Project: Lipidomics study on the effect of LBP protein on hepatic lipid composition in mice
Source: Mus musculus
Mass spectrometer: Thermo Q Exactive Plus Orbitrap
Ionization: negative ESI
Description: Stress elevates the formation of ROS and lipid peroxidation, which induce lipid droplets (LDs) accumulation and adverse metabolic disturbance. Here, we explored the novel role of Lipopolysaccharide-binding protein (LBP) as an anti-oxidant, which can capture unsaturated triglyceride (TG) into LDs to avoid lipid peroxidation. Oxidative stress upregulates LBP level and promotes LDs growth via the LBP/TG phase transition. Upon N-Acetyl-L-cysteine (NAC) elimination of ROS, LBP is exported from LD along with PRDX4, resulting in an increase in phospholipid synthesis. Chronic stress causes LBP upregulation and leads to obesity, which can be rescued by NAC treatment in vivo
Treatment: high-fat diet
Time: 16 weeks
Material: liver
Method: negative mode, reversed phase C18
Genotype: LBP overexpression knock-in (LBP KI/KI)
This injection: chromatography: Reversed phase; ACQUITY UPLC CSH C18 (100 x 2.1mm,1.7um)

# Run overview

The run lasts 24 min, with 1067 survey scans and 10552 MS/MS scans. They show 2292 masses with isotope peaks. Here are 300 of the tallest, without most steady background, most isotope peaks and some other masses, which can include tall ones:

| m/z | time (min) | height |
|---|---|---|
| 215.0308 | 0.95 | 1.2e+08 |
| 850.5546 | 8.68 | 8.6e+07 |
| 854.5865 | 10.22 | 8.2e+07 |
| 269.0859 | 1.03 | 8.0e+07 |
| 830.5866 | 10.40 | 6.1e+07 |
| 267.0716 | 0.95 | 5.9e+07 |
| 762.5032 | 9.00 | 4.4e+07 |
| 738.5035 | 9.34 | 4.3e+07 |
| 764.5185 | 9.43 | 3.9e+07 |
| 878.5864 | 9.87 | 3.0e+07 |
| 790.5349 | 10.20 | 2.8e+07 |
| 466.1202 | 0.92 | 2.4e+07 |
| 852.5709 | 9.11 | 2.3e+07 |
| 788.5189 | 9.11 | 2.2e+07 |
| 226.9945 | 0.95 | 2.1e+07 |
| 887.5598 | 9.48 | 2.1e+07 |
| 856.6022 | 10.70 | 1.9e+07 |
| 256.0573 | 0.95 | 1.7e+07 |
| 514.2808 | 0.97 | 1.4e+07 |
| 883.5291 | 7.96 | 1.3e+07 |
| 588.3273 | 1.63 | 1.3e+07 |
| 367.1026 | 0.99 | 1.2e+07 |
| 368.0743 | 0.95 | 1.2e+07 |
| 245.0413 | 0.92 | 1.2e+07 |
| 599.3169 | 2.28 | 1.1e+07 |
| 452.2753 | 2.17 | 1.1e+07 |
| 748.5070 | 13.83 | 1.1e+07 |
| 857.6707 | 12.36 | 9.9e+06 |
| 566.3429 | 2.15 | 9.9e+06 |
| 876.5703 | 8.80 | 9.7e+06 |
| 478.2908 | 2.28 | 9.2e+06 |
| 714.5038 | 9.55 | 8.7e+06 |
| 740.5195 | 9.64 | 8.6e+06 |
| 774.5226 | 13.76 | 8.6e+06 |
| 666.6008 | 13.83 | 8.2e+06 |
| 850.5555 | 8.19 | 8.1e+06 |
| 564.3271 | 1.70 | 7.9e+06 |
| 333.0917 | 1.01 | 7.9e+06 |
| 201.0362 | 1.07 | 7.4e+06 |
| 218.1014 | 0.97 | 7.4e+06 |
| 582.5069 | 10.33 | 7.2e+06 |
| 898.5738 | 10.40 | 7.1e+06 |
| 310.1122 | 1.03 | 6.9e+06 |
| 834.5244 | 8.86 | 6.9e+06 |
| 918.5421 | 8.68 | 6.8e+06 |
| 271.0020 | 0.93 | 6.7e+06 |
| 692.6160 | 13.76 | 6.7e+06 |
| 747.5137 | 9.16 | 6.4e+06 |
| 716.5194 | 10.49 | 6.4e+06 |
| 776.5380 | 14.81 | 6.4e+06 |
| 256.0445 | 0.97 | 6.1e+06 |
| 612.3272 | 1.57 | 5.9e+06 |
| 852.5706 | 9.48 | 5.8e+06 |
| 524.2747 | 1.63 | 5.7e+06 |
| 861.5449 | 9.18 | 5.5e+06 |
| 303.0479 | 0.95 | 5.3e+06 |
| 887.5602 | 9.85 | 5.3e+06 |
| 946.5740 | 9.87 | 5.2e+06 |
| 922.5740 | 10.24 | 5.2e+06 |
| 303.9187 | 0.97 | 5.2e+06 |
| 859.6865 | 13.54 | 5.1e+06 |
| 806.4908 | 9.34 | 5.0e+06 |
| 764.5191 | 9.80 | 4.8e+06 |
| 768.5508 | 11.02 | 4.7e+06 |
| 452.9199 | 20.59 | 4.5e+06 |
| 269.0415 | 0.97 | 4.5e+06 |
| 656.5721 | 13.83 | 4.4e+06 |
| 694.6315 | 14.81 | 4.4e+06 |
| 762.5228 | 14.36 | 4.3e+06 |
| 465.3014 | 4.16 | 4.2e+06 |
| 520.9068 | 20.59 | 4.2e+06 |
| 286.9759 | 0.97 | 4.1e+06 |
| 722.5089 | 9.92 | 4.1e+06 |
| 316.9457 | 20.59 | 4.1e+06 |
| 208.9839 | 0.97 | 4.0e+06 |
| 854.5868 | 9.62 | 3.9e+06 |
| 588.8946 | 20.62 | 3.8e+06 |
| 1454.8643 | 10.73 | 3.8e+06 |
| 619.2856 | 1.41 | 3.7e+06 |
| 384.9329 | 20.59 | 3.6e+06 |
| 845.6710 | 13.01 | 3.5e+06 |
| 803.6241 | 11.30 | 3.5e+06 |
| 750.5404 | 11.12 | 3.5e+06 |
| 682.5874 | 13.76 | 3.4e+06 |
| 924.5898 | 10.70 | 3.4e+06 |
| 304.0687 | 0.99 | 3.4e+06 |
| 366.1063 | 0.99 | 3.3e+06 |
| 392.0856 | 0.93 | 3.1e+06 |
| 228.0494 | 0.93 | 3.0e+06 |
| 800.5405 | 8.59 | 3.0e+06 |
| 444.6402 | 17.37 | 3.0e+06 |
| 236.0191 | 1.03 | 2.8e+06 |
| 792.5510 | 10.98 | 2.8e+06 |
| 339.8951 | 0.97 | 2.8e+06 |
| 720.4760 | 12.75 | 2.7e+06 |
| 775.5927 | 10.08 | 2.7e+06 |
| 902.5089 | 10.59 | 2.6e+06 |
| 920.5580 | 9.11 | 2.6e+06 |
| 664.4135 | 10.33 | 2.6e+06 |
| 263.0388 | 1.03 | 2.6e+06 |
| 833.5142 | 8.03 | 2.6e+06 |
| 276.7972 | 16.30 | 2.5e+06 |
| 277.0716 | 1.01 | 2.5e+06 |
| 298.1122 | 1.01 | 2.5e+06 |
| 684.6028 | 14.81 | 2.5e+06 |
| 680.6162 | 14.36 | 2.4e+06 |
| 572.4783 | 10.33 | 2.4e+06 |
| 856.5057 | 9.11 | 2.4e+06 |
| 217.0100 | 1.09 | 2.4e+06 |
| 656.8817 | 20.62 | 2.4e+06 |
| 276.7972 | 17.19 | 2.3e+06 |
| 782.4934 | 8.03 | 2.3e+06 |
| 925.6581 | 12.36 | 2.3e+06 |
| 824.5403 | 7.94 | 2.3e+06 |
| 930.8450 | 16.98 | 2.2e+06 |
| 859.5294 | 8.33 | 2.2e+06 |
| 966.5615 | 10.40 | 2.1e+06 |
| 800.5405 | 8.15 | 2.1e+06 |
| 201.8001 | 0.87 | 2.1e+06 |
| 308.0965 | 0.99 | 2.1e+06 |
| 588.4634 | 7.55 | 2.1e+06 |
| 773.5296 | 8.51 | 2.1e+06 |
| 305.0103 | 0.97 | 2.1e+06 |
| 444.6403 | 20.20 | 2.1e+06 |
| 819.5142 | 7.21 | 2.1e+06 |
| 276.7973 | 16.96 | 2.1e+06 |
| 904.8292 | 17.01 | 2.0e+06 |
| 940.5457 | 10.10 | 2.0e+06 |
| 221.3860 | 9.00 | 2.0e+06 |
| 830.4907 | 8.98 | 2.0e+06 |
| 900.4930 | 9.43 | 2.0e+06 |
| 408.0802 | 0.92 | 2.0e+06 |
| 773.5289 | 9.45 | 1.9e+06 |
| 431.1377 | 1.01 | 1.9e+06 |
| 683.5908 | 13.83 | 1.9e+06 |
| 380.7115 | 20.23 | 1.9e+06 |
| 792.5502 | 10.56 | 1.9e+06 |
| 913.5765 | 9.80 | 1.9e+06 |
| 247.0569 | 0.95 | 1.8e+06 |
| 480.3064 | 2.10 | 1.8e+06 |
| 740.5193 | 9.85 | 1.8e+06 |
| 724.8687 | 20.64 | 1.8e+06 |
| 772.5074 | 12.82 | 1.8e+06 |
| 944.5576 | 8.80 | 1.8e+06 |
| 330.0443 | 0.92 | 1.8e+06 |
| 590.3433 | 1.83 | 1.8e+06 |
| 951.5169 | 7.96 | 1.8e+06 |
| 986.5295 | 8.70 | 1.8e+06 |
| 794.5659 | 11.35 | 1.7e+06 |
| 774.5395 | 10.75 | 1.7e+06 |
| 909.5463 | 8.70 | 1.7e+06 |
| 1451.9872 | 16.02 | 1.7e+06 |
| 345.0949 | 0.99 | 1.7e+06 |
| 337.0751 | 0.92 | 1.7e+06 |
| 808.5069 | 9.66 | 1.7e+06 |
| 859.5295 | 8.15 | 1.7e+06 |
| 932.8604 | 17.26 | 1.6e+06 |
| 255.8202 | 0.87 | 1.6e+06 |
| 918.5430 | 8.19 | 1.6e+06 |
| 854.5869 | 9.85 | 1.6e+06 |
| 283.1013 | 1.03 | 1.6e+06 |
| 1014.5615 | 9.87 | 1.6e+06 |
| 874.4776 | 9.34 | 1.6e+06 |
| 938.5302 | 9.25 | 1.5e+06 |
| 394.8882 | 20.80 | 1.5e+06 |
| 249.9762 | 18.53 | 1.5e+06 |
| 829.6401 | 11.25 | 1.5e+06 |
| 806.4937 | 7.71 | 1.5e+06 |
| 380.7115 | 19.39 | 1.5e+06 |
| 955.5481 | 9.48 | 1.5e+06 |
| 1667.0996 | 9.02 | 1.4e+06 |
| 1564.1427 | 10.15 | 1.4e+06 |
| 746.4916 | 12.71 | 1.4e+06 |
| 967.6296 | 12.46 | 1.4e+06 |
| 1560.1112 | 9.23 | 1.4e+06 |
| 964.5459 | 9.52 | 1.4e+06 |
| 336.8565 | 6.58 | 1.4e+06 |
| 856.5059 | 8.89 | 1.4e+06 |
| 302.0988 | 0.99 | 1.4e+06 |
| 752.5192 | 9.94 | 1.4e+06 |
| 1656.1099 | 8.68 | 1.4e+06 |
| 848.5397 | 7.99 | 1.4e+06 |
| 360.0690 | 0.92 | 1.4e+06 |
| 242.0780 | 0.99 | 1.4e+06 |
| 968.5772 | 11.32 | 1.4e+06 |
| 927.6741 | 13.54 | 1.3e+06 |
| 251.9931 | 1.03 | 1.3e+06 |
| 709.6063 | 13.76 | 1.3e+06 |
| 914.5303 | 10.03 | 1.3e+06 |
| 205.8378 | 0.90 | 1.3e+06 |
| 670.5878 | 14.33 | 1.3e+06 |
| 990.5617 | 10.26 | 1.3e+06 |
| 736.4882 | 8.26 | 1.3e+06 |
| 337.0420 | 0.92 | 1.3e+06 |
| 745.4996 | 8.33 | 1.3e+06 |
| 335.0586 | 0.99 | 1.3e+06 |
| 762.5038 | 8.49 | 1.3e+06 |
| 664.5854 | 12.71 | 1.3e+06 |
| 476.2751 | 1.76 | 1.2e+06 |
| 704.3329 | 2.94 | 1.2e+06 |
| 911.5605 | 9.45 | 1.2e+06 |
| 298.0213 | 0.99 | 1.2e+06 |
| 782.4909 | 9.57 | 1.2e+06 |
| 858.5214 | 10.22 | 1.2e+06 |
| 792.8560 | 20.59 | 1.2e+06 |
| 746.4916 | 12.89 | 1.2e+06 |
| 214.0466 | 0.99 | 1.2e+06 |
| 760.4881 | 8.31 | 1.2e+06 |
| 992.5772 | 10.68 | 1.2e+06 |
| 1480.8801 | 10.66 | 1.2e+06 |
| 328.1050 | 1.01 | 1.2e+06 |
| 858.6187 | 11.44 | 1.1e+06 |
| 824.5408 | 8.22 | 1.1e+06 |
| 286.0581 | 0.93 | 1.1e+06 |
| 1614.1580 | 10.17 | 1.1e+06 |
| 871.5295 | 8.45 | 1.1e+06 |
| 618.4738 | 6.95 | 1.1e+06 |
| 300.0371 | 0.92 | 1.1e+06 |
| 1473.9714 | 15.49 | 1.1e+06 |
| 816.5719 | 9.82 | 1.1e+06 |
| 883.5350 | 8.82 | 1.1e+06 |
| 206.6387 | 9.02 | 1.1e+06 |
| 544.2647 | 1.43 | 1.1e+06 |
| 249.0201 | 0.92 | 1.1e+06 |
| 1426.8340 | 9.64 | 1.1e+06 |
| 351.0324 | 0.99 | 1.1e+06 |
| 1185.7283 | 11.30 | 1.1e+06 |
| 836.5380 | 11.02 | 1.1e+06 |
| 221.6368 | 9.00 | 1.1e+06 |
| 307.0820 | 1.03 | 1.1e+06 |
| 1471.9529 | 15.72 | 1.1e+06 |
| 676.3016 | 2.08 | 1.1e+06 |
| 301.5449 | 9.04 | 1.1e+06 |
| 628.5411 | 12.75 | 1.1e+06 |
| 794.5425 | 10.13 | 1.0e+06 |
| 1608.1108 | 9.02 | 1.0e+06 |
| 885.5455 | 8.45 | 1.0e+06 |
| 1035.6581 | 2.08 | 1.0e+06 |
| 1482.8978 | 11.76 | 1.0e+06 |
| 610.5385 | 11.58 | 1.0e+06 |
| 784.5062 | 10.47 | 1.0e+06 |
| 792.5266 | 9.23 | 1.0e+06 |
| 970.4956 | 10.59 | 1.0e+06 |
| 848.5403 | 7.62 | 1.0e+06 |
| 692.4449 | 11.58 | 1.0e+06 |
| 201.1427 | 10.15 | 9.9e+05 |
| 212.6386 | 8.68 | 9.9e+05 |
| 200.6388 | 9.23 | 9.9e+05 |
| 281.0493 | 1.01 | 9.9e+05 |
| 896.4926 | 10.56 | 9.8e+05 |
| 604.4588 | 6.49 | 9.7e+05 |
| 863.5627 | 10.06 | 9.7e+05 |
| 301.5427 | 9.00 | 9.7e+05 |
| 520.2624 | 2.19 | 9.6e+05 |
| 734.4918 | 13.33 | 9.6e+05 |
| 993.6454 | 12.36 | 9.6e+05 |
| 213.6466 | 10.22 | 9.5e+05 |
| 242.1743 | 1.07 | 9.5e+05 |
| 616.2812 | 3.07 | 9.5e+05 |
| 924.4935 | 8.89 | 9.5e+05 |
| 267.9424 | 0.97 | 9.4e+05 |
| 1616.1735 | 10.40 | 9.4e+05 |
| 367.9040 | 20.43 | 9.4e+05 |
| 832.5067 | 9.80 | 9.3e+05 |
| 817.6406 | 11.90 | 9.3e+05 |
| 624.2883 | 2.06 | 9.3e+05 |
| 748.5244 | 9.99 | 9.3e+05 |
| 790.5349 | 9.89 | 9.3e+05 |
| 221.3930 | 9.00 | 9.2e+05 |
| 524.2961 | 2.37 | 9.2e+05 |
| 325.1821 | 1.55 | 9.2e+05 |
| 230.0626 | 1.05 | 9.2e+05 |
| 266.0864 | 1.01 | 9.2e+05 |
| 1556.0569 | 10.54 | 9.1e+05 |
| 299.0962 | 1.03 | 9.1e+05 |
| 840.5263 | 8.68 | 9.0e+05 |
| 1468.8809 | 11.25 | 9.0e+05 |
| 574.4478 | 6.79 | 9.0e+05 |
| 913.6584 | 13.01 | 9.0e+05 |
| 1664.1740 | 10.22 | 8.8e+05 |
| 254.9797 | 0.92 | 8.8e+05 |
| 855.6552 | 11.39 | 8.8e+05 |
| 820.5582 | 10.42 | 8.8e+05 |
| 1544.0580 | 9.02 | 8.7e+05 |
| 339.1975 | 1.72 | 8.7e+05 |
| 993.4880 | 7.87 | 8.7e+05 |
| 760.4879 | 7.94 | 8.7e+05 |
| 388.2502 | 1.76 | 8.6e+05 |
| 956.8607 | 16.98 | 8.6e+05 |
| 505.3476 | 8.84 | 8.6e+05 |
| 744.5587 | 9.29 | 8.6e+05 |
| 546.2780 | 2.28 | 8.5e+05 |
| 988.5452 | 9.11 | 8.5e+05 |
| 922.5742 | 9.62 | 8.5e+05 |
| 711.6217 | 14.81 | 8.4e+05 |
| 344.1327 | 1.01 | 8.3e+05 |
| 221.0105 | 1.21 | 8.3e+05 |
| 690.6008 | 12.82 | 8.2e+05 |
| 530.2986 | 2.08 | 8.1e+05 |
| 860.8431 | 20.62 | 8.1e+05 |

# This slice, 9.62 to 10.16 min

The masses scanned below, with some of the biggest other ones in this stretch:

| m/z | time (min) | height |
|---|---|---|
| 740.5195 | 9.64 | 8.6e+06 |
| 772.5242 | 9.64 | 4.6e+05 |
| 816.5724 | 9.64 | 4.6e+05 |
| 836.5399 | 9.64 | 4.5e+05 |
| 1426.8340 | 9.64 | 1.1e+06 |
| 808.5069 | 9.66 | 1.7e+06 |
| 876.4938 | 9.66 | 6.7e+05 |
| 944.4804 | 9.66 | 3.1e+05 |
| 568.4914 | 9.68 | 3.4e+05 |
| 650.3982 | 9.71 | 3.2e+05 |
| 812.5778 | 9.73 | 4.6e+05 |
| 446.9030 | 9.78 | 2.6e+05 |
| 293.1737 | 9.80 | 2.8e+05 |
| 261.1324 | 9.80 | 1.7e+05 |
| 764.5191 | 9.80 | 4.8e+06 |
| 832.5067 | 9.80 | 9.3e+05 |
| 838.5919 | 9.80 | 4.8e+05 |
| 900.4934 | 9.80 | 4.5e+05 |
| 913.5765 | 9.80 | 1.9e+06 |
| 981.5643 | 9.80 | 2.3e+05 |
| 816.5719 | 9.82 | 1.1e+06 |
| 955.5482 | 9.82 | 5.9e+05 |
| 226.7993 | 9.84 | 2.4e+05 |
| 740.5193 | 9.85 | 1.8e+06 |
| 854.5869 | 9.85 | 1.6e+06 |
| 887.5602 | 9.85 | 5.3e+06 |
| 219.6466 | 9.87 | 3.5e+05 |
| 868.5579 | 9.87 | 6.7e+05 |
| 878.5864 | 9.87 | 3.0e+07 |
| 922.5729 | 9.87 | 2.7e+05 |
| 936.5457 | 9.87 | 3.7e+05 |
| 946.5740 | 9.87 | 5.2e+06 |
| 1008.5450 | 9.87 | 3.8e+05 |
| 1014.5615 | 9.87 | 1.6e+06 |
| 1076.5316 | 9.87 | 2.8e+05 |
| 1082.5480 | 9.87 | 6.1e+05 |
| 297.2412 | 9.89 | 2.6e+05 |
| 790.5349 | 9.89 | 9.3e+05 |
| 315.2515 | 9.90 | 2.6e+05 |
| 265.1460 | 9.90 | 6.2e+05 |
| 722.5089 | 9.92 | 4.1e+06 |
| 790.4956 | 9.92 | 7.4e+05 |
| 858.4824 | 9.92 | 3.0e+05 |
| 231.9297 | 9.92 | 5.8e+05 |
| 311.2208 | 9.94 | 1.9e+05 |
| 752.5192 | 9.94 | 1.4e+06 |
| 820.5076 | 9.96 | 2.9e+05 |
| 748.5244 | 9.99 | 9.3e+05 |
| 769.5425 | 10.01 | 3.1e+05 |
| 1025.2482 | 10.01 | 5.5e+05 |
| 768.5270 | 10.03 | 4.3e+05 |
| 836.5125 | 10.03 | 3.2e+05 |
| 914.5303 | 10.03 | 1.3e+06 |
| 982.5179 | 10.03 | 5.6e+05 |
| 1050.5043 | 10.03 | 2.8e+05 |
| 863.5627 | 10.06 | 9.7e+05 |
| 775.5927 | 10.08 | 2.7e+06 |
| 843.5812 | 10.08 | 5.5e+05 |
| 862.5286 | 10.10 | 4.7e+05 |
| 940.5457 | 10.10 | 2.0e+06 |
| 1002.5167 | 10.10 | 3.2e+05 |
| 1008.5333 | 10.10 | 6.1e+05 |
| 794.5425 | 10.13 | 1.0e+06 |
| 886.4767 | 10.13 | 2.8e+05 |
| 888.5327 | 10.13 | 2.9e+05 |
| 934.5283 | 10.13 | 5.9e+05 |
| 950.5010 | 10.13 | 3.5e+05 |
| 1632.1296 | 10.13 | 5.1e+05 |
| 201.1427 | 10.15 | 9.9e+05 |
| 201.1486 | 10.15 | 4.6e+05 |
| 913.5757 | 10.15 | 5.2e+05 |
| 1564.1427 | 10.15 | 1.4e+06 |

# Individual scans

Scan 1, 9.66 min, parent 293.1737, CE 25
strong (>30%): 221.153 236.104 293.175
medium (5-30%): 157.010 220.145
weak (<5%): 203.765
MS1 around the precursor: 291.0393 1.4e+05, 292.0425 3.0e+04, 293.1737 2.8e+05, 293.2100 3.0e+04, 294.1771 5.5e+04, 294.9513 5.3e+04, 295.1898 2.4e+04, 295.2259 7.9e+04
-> The ion is C17H25O4-. Estimated probability 1.00.
Peak assignments:
  m/z 220.145 C14H20O2-•
  m/z 221.153 C14H21O2- loss of C3H4O2
  m/z 236.104 C13H16O4-•
  m/z 293.175 C17H25O4- precursor

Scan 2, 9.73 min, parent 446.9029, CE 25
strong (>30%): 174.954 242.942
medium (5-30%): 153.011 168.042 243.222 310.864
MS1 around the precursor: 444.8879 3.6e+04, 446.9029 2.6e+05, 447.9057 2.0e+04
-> Likely inorganic or metal-containing ion. Estimated probability 0.80.

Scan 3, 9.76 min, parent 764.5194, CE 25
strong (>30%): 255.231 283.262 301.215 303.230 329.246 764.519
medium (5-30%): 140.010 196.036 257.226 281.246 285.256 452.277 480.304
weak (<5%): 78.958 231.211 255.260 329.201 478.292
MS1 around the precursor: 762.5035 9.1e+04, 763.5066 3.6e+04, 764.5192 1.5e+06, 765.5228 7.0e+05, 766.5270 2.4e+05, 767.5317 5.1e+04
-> Fragments are those of a phosphatidylethanolamine. Mass fits PE 38:5, C43H76NO8P, as [M-H]-.
Peak assignments:
  m/z 140.010 C2H7NO4P-
  m/z 196.036 C5H11NO5P-
  m/z 255.231 C16H31O2-
  m/z 257.226 C19H29-
  m/z 281.246 C18H33O2-
  m/z 283.262 C18H35O2-
  m/z 285.256 C21H33-
  m/z 301.215 C20H29O2-
  m/z 303.230 C20H31O2-
  m/z 329.246 C22H33O2-
  m/z 764.519 C43H75NO8P- precursor

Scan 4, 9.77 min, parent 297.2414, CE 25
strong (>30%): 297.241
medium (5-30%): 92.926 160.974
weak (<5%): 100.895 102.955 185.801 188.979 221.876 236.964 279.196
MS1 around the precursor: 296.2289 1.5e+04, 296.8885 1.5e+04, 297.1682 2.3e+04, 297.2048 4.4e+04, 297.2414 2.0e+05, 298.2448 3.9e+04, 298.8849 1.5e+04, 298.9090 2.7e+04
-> The ion is C18H33O3-. This scan alone may not settle the call.

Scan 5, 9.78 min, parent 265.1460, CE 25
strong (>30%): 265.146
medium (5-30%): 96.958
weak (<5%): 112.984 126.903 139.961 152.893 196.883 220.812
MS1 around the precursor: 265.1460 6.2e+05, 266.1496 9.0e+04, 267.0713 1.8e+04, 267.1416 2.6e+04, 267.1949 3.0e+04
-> Likely inorganic or metal-containing ion. Estimated probability 0.80.

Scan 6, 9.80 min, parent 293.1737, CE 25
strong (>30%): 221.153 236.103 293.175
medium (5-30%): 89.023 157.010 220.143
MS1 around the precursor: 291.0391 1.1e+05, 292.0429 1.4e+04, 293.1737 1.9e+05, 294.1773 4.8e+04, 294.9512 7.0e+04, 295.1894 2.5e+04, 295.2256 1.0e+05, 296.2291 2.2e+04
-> The ion is C17H25O4-. Estimated probability 1.00.
Peak assignments:
  m/z 221.153 C14H21O2- loss of C3H4O2
  m/z 236.103 C13H16O4-•
  m/z 293.175 C17H25O4- precursor

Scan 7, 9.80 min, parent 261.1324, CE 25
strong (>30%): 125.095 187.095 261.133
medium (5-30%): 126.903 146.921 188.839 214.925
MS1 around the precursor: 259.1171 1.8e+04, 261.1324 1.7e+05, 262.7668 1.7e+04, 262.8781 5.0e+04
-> Ion formula probably C12H21O6-. This scan alone may not settle the call. Estimated probability 0.81.
Peak assignments:
  m/z 125.095 C8H13O-
  m/z 187.095 C9H15O4- loss of C3H6O2
  m/z 261.133 C12H21O6- precursor

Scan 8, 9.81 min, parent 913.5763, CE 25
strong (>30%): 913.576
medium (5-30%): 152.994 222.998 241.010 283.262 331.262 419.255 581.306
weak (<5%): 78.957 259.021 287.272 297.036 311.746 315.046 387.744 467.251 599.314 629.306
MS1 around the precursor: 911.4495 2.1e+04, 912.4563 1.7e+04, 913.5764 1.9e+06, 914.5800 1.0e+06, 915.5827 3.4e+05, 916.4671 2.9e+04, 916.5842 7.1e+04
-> Lipid: PI 18:0_22:4 (C49H87O13P, [M-H]-). Chain lengths come from the fragments; sn-positions and double-bond positions are open.
Peak assignments:
  m/z 152.994 C3H6O5P-
  m/z 241.010 C6H10O8P-
  m/z 259.021 C6H12O9P-
  m/z 283.262 C18H35O2-
  m/z 297.036 C9H14O9P-
  m/z 315.046 C9H16O10P-
  m/z 331.262 C22H35O2-
  m/z 581.306 C27H50O11P-
  m/z 599.314 C27H52O12P-
  m/z 629.306 C31H50O11P-
  m/z 913.576 C49H86O13P- precursor

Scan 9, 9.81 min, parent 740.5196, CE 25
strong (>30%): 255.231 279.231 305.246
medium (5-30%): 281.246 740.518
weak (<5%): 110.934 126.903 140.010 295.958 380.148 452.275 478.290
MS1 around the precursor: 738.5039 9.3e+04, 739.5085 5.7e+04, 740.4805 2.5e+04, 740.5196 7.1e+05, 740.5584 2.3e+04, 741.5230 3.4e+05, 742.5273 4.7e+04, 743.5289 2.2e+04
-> Fragments are those of a phosphatidylethanolamine. Mass fits PE 36:3, C41H76NO8P, as [M-H]-.
Peak assignments:
  m/z 255.231 C16H31O2-
  m/z 279.231 C18H31O2-
  m/z 281.246 C18H33O2-
  m/z 305.246 C20H33O2-
  m/z 740.518 C41H75NO8P- precursor

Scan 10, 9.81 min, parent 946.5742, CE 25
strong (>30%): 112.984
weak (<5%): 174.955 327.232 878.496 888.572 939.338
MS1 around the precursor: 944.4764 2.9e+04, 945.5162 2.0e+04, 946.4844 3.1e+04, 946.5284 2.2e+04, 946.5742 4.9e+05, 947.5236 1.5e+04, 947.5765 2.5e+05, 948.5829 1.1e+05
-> The ion is C50H86NNaO12P-. Another ion of the same compound would help confirm this. Estimated probability 0.95.
Peak assignments:
  m/z 112.984 C2H2NaO4-

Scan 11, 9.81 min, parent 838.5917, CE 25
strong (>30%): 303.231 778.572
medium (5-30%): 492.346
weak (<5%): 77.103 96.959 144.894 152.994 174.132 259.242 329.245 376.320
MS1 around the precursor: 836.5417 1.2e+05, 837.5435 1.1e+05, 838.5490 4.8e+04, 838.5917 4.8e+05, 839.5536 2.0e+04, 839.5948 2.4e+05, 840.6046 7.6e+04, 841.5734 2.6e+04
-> C47H85NO9P-; most likely C46H84NO7P as [M+HCOO]-. No structure assigned. Estimated probability 0.92.
Peak assignments:
  m/z 152.994 C3H6O5P-
  m/z 259.242 C19H31-
  m/z 303.231 C20H31O2-
  m/z 329.245 C22H33O2-
  m/z 778.572 C45H81NO7P- loss of C2H4O2

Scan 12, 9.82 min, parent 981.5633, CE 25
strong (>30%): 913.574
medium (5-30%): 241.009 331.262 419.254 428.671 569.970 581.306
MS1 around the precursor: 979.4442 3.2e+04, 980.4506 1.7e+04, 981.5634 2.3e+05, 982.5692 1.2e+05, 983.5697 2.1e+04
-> Appears at about the same time as scan 8, and together they fit one molecule, C49H87O13P, as [M-H]- there and [M-H+HCOONa]- here. Tentatively the lipid PI 40:4 (C49H87O13P, [M-H+HCOONa]-). Another ion of the same compound would help confirm this. Estimated probability 0.68.
Peak assignments:
  m/z 331.262 C22H35O2-

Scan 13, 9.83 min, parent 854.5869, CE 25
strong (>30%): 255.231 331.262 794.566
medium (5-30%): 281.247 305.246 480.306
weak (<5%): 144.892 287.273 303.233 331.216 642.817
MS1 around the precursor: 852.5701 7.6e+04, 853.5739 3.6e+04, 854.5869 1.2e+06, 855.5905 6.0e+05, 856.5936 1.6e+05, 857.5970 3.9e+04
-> phosphatidylcholine; PC 16:0_22:4; C46H84NO8P; [M+HCOO]-. Chain lengths come from the fragments; sn-positions and double-bond positions are open.
Peak assignments:
  m/z 255.231 C16H31O2-
  m/z 281.247 C18H33O2-
  m/z 305.246 C20H33O2-
  m/z 331.262 C22H35O2-
  m/z 480.306 C23H47NO7P-
  m/z 794.566 C45H81NO8P- loss of C2H4O2

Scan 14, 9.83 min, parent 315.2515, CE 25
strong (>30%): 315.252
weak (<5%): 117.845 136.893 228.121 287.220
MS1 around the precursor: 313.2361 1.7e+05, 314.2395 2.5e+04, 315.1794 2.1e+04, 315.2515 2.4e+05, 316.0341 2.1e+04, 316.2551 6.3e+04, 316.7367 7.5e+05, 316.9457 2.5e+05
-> The ion is C18H35O4-. This scan alone may not settle the call.

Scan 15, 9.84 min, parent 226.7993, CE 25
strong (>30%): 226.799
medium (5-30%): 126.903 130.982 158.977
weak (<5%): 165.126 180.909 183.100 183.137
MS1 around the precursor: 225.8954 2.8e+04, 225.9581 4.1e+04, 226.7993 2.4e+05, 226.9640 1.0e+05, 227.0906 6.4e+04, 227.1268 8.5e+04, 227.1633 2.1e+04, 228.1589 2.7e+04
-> Likely inorganic or metal-containing ion. Estimated probability 0.80. The spectrum may be mixed.

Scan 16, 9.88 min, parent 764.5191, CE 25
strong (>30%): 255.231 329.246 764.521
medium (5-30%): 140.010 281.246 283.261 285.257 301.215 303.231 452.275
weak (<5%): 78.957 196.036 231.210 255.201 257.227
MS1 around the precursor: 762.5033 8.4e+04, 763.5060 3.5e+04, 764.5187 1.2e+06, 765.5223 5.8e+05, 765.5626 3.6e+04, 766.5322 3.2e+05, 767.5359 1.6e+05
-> phosphatidylethanolamine; PE 16:0_22:5; C43H76NO8P; [M-H]-. Double-bond positions are not determined.
Peak assignments:
  m/z 140.010 C2H7NO4P-
  m/z 196.036 C5H11NO5P-
  m/z 255.231 C16H31O2-
  m/z 281.246 C18H33O2-
  m/z 285.257 C21H33-
  m/z 301.215 C20H29O2-
  m/z 303.231 C20H31O2-
  m/z 329.246 C22H33O2-
  m/z 452.275 C21H43NO7P-
  m/z 764.521 C43H75NO8P- precursor

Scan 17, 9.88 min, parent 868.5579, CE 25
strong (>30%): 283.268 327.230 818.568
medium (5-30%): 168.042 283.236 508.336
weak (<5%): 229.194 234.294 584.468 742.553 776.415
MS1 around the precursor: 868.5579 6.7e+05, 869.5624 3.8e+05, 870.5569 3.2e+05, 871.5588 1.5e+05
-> Probably PC 40:6, C48H84NO8P, as [M+Cl]-. Estimated probability 0.85.
Peak assignments:
  m/z 229.194 C17H25-
  m/z 327.230 C22H31O2-

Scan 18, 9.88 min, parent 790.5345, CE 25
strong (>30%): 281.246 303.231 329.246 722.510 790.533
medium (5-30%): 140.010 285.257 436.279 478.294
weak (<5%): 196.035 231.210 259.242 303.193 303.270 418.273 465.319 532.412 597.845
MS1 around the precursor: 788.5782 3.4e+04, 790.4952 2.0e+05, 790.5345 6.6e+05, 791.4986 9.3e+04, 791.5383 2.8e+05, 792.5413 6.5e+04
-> The fragments point to phosphatidylethanolamine: PE 18:1_22:5, C45H78NO8P, [M-H]-. Double-bond positions are not determined.
Peak assignments:
  m/z 140.010 C2H7NO4P-
  m/z 259.242 C19H31-
  m/z 281.246 C18H33O2-
  m/z 285.257 C21H33-
  m/z 303.231 C20H31O2-
  m/z 329.246 C22H33O2-
  m/z 436.279 C21H43NO6P-
  m/z 790.533 C45H77NO8P- precursor

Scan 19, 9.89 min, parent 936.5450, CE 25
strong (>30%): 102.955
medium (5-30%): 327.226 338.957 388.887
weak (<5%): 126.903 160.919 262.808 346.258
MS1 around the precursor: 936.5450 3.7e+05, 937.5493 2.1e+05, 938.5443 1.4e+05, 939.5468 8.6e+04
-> Ion formula probably C49H85ClNNaO10P-. Another ion of the same compound would help confirm this. Estimated probability 0.82.
Peak assignments:
  m/z 102.955 HNaO3P-
  m/z 346.258 C18H36NO5-

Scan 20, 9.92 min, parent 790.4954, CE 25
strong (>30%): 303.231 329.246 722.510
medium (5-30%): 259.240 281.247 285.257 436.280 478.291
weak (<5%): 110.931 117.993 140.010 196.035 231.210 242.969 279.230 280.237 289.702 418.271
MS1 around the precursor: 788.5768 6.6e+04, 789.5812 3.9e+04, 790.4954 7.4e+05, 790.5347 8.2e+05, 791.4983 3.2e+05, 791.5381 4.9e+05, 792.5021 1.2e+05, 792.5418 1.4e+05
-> Probably PE O-36:5, C41H74NO7P, as [M-H+HCOONa]-. Another ion of the same compound would help confirm this. Estimated probability 0.78. The spectrum may be mixed.
Peak assignments:
  m/z 259.240 C19H31-
  m/z 281.247 C18H33O2-
  m/z 285.257 C21H33-
  m/z 303.231 C20H31O2-
  m/z 329.246 C22H33O2-

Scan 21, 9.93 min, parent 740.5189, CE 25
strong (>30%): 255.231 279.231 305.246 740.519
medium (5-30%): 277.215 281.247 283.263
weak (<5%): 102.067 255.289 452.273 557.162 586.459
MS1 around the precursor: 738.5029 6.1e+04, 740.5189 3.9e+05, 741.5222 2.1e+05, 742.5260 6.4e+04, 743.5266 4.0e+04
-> C41H75NO8P-; most likely C41H76NO8P as [M-H]-. No structure assigned. Estimated probability 0.96. Class: Glycerophospholipids.
Peak assignments:
  m/z 255.231 C16H31O2-
  m/z 277.215 C18H29O2-
  m/z 279.231 C18H31O2-
  m/z 281.247 C18H33O2-
  m/z 283.263 C18H35O2-
  m/z 305.246 C20H33O2-
  m/z 586.459 C40H60NO2-
  m/z 740.519 C41H75NO8P- precursor

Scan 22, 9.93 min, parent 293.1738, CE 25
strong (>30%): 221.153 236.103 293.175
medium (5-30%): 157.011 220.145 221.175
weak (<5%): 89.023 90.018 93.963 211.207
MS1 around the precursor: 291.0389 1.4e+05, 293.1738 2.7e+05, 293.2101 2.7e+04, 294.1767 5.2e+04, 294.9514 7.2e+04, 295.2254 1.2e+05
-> The ion is C17H25O4-. Estimated probability 1.00.
Peak assignments:
  m/z 220.145 C14H20O2-•
  m/z 221.153 C14H21O2- loss of C3H4O2
  m/z 236.103 C13H16O4-•
  m/z 293.175 C17H25O4- precursor

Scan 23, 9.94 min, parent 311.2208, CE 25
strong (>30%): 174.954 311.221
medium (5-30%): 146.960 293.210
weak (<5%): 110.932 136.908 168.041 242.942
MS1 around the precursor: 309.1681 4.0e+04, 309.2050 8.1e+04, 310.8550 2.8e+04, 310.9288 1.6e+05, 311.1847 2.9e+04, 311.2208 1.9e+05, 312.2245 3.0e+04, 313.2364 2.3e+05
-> Ion formula probably C18H31O4-. Some main peaks are unassigned, so the spectrum may be mixed. The spectrum may be mixed.

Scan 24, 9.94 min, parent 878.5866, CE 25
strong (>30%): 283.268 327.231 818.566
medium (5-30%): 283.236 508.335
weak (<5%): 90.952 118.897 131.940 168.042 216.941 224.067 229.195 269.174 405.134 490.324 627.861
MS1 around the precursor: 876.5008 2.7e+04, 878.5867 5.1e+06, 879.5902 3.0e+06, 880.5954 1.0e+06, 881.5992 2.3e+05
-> Elutes with scan 17, and the two masses fit one molecule, C48H84NO8P, as [M+Cl]- there and [M+HCOO]- here. That would make the ion C49H85NO10P-.
Peak assignments:
  m/z 327.231 C22H31O2-
  m/z 818.566 C47H81NO8P- loss of C2H4O2

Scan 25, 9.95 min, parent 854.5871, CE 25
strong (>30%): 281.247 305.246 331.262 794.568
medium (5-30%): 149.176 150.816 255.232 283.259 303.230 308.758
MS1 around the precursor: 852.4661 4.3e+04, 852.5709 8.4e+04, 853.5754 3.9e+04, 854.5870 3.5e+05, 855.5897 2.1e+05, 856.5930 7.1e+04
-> PC 38:4, C46H84NO8P, [M+HCOO]-; phosphatidylcholine by its class-specific fragments. Only the total of carbons and double bonds is known.
Peak assignments:
  m/z 255.232 C16H31O2-
  m/z 281.247 C18H33O2-
  m/z 303.230 C20H31O2-
  m/z 305.246 C20H33O2-
  m/z 331.262 C22H35O2-

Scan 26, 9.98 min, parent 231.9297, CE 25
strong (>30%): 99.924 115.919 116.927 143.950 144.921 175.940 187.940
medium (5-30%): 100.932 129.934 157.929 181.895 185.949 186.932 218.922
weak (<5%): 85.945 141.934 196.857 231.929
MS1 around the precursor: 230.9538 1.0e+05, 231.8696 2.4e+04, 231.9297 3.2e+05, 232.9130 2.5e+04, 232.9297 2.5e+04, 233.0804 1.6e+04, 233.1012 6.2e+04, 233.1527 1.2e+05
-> Likely inorganic or metal-containing ion. Estimated probability 0.80.

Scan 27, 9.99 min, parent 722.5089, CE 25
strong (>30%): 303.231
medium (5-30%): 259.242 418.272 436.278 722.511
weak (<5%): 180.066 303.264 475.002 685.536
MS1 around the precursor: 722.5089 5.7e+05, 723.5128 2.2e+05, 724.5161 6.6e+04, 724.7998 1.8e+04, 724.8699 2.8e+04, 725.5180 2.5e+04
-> Elutes with scan 20, and together they fit one molecule, C41H74NO7P, as [M-H+HCOONa]- there and [M-H]- here. So this ion is probably C41H73NO7P-.
Peak assignments:
  m/z 259.242 C19H31-
  m/z 303.231 C20H31O2-
  m/z 722.511 C41H73NO7P- precursor

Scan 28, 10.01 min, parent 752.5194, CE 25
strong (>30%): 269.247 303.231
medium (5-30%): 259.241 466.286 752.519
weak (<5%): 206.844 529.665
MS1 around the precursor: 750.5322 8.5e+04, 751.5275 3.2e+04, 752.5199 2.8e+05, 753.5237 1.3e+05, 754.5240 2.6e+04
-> C42H75NO8P-; most likely C42H76NO8P as [M-H]-. No structure assigned. Estimated probability 1.00. Class: Glycerophospholipids.
Peak assignments:
  m/z 259.241 C19H31-
  m/z 269.247 C17H33O2-
  m/z 303.231 C20H31O2-
  m/z 752.519 C42H75NO8P- precursor

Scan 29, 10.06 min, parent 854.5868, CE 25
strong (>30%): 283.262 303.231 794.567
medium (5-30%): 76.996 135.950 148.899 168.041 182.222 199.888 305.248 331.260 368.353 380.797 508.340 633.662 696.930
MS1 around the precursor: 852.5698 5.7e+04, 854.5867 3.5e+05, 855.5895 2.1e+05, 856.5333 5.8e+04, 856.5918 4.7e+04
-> Lipid: PC 18:0_20:4 (C46H84NO8P, [M+HCOO]-). Chain lengths come from the fragments; sn-positions and double-bond positions are open.
Peak assignments:
  m/z 168.041 C4H11NO4P-
  m/z 283.262 C18H35O2-
  m/z 303.231 C20H31O2-

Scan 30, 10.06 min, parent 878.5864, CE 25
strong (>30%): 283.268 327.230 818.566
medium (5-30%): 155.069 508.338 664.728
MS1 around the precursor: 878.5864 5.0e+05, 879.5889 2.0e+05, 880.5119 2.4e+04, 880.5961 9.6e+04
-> Elutes with scan 17, and the two masses fit one molecule, C48H84NO8P, as [M+Cl]- there and [M+HCOO]- here. So this ion is probably C49H85NO10P-.
Peak assignments:
  m/z 327.230 C22H31O2-
  m/z 818.566 C47H81NO8P- loss of C2H4O2

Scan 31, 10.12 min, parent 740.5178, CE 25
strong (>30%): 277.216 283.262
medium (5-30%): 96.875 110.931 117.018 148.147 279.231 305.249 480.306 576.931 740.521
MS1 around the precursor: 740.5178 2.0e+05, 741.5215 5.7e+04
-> C41H75NO8P-; most likely C41H76NO8P as [M-H]-. No structure assigned. Estimated probability 0.94. Class: Glycerophospholipids.
Peak assignments:
  m/z 117.018 C4H5O4-
  m/z 277.216 C18H29O2-
  m/z 279.231 C18H31O2-
  m/z 283.262 C18H35O2-
  m/z 480.306 C23H47NO7P-
  m/z 740.521 C41H75NO8P- precursor

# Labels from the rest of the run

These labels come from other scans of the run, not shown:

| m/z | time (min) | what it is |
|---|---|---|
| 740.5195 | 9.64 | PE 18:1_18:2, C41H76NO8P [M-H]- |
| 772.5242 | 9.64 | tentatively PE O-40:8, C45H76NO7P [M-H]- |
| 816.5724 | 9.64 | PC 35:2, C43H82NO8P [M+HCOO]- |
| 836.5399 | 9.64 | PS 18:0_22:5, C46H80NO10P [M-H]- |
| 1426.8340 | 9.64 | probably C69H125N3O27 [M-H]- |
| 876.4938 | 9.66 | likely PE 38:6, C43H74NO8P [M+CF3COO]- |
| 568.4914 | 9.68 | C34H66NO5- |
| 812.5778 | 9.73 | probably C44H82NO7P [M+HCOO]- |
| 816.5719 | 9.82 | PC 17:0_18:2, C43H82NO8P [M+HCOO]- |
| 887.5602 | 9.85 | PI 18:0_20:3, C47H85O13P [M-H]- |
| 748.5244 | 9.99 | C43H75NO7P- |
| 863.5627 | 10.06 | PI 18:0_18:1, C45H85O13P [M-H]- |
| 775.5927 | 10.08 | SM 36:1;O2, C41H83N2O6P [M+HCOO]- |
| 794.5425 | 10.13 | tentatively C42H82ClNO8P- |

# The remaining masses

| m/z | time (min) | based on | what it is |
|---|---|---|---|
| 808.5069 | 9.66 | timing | probably [M-H+HCOONa]- of the molecule that gives 740.5195 (PE 18:1_18:2) |
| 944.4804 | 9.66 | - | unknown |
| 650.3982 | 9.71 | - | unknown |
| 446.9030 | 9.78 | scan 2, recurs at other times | probably an inorganic or metal-containing ion (perhaps background, or a peak's tail) |
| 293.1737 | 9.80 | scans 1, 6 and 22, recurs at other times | C17H25O4- (perhaps background, or a peak's tail) |
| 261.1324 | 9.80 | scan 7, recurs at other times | tentatively C12H21O6- (perhaps background, or a peak's tail) |
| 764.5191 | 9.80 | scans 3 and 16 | PE 38:5, C43H76NO8P [M-H]- |
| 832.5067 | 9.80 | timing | probably [M-H+HCOONa]- of the molecule that gives 764.5191 (PE 38:5) |
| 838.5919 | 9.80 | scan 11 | probably C46H84NO7P [M+HCOO]- |
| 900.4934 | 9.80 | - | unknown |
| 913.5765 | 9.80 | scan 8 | PI 18:0_22:4, C49H87O13P [M-H]- |
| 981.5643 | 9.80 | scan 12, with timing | probably [M-H+HCOONa]- of the molecule that gives 913.5765 (PI 18:0_22:4) |
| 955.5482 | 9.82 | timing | probably [M-H+HCOONa]- of the molecule that gives 887.5602 (PI 18:0_20:3) |
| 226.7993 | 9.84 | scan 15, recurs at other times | probably an inorganic or metal-containing ion (perhaps background, or a peak's tail) |
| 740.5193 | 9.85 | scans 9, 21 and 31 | PE 36:3, C41H76NO8P [M-H]- |
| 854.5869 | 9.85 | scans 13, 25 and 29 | PC 16:0_22:4, C46H84NO8P [M+HCOO]- |
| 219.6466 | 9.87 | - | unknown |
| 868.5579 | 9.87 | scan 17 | likely PC 40:6, C48H84NO8P [M+Cl]- |
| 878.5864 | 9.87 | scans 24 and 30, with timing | probably [M+HCOO]- of the molecule that gives 868.5579 (likely PC 40:6) |
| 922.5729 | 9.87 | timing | probably [M+HCOO+HCOONa]- of the molecule that gives 854.5869 (PC 16:0_22:4) |
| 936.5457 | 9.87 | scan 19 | tentatively C49H85ClNNaO10P- |
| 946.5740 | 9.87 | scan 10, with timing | probably C50H86NNaO12P-, though it may just be [M+CF3COO]- of the molecule that gives 868.5579 (likely PC 40:6) |
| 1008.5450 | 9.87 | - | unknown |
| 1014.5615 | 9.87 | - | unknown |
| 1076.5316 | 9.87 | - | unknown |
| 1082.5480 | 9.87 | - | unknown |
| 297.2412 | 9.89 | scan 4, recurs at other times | probably C18H33O3- (perhaps background, or a peak's tail) |
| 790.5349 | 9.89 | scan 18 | PE 18:1_22:5, C45H78NO8P [M-H]- |
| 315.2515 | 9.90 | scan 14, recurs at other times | probably C18H35O4- (perhaps background, or a peak's tail) |
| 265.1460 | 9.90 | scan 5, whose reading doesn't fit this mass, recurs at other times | unknown (perhaps background, or a peak's tail) |
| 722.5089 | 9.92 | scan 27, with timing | probably [M-H]- of the molecule that gives 790.4956 (likely PE O-36:5) |
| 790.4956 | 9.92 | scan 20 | likely PE O-36:5, C41H74NO7P [M-H+HCOONa]- (the spectrum may be mixed) |
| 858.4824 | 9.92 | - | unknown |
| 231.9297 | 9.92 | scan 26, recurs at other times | probably an inorganic or metal-containing ion (perhaps background, or a peak's tail) |
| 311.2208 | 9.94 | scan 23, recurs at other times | tentatively C18H31O4- (the spectrum may be mixed) (perhaps background, or a peak's tail) |
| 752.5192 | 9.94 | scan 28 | probably C42H76NO8P [M-H]- |
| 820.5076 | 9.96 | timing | probably [M-H+HCOONa]- of the molecule that gives 752.5192 (C42H76NO8P) |
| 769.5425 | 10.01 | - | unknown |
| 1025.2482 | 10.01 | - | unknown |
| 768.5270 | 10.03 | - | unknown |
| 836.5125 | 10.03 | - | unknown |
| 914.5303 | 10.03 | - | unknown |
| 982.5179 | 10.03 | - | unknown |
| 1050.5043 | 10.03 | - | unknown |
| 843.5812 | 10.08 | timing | probably [M+HCOO+HCOONa]- of the molecule that gives 775.5927 (SM 36:1;O2) |
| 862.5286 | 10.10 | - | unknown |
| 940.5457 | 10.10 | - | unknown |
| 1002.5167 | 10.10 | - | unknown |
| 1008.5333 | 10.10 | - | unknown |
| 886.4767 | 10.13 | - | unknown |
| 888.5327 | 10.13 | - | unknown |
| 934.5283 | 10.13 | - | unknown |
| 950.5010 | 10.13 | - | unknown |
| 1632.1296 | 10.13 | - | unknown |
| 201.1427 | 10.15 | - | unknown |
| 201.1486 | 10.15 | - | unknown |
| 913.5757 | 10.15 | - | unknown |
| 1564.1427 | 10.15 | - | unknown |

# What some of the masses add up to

- At 9.64 min, 2 masses probably come from one molecule, PE 18:1_18:2 (C41H76NO8P): 740.5195 [M-H]- and 808.5069 [M-H+HCOONa]-.
- At 9.80 min, 2 masses probably come from one molecule, PE 38:5 (C43H76NO8P): 764.5191 [M-H]- and 832.5067 [M-H+HCOONa]-.
- At 9.80 min, 2 masses probably come from one molecule, PI 18:0_22:4 (C49H87O13P): 913.5765 [M-H]- and 981.5643 [M-H+HCOONa]-.
- At 9.85 min, 2 masses probably come from one molecule, PC 16:0_22:4 (C46H84NO8P): 854.5869 [M+HCOO]- and 922.5729 [M+HCOO+HCOONa]-.
- At 9.85 min, 2 masses probably come from one molecule, PI 18:0_20:3 (C47H85O13P): 887.5602 [M-H]- and 955.5482 [M-H+HCOONa]-.
- At 9.87 min, 2 masses probably come from one molecule, likely PC 40:6 (C48H84NO8P): 868.5579 [M+Cl]- and 878.5864 [M+HCOO]-.
- At 9.92 min, 2 masses probably come from one molecule, likely PE O-36:5 (C41H74NO7P): 790.4956 [M-H+HCOONa]- and 722.5089 [M-H]-.
- At 9.94 min, 2 masses probably come from one molecule, C42H76NO8P: 752.5192 [M-H]- and 820.5076 [M-H+HCOONa]-.
- At 10.08 min, 2 masses probably come from one molecule, SM 36:1;O2 (C41H83N2O6P): 775.5927 [M+HCOO]- and 843.5812 [M+HCOO+HCOONa]-.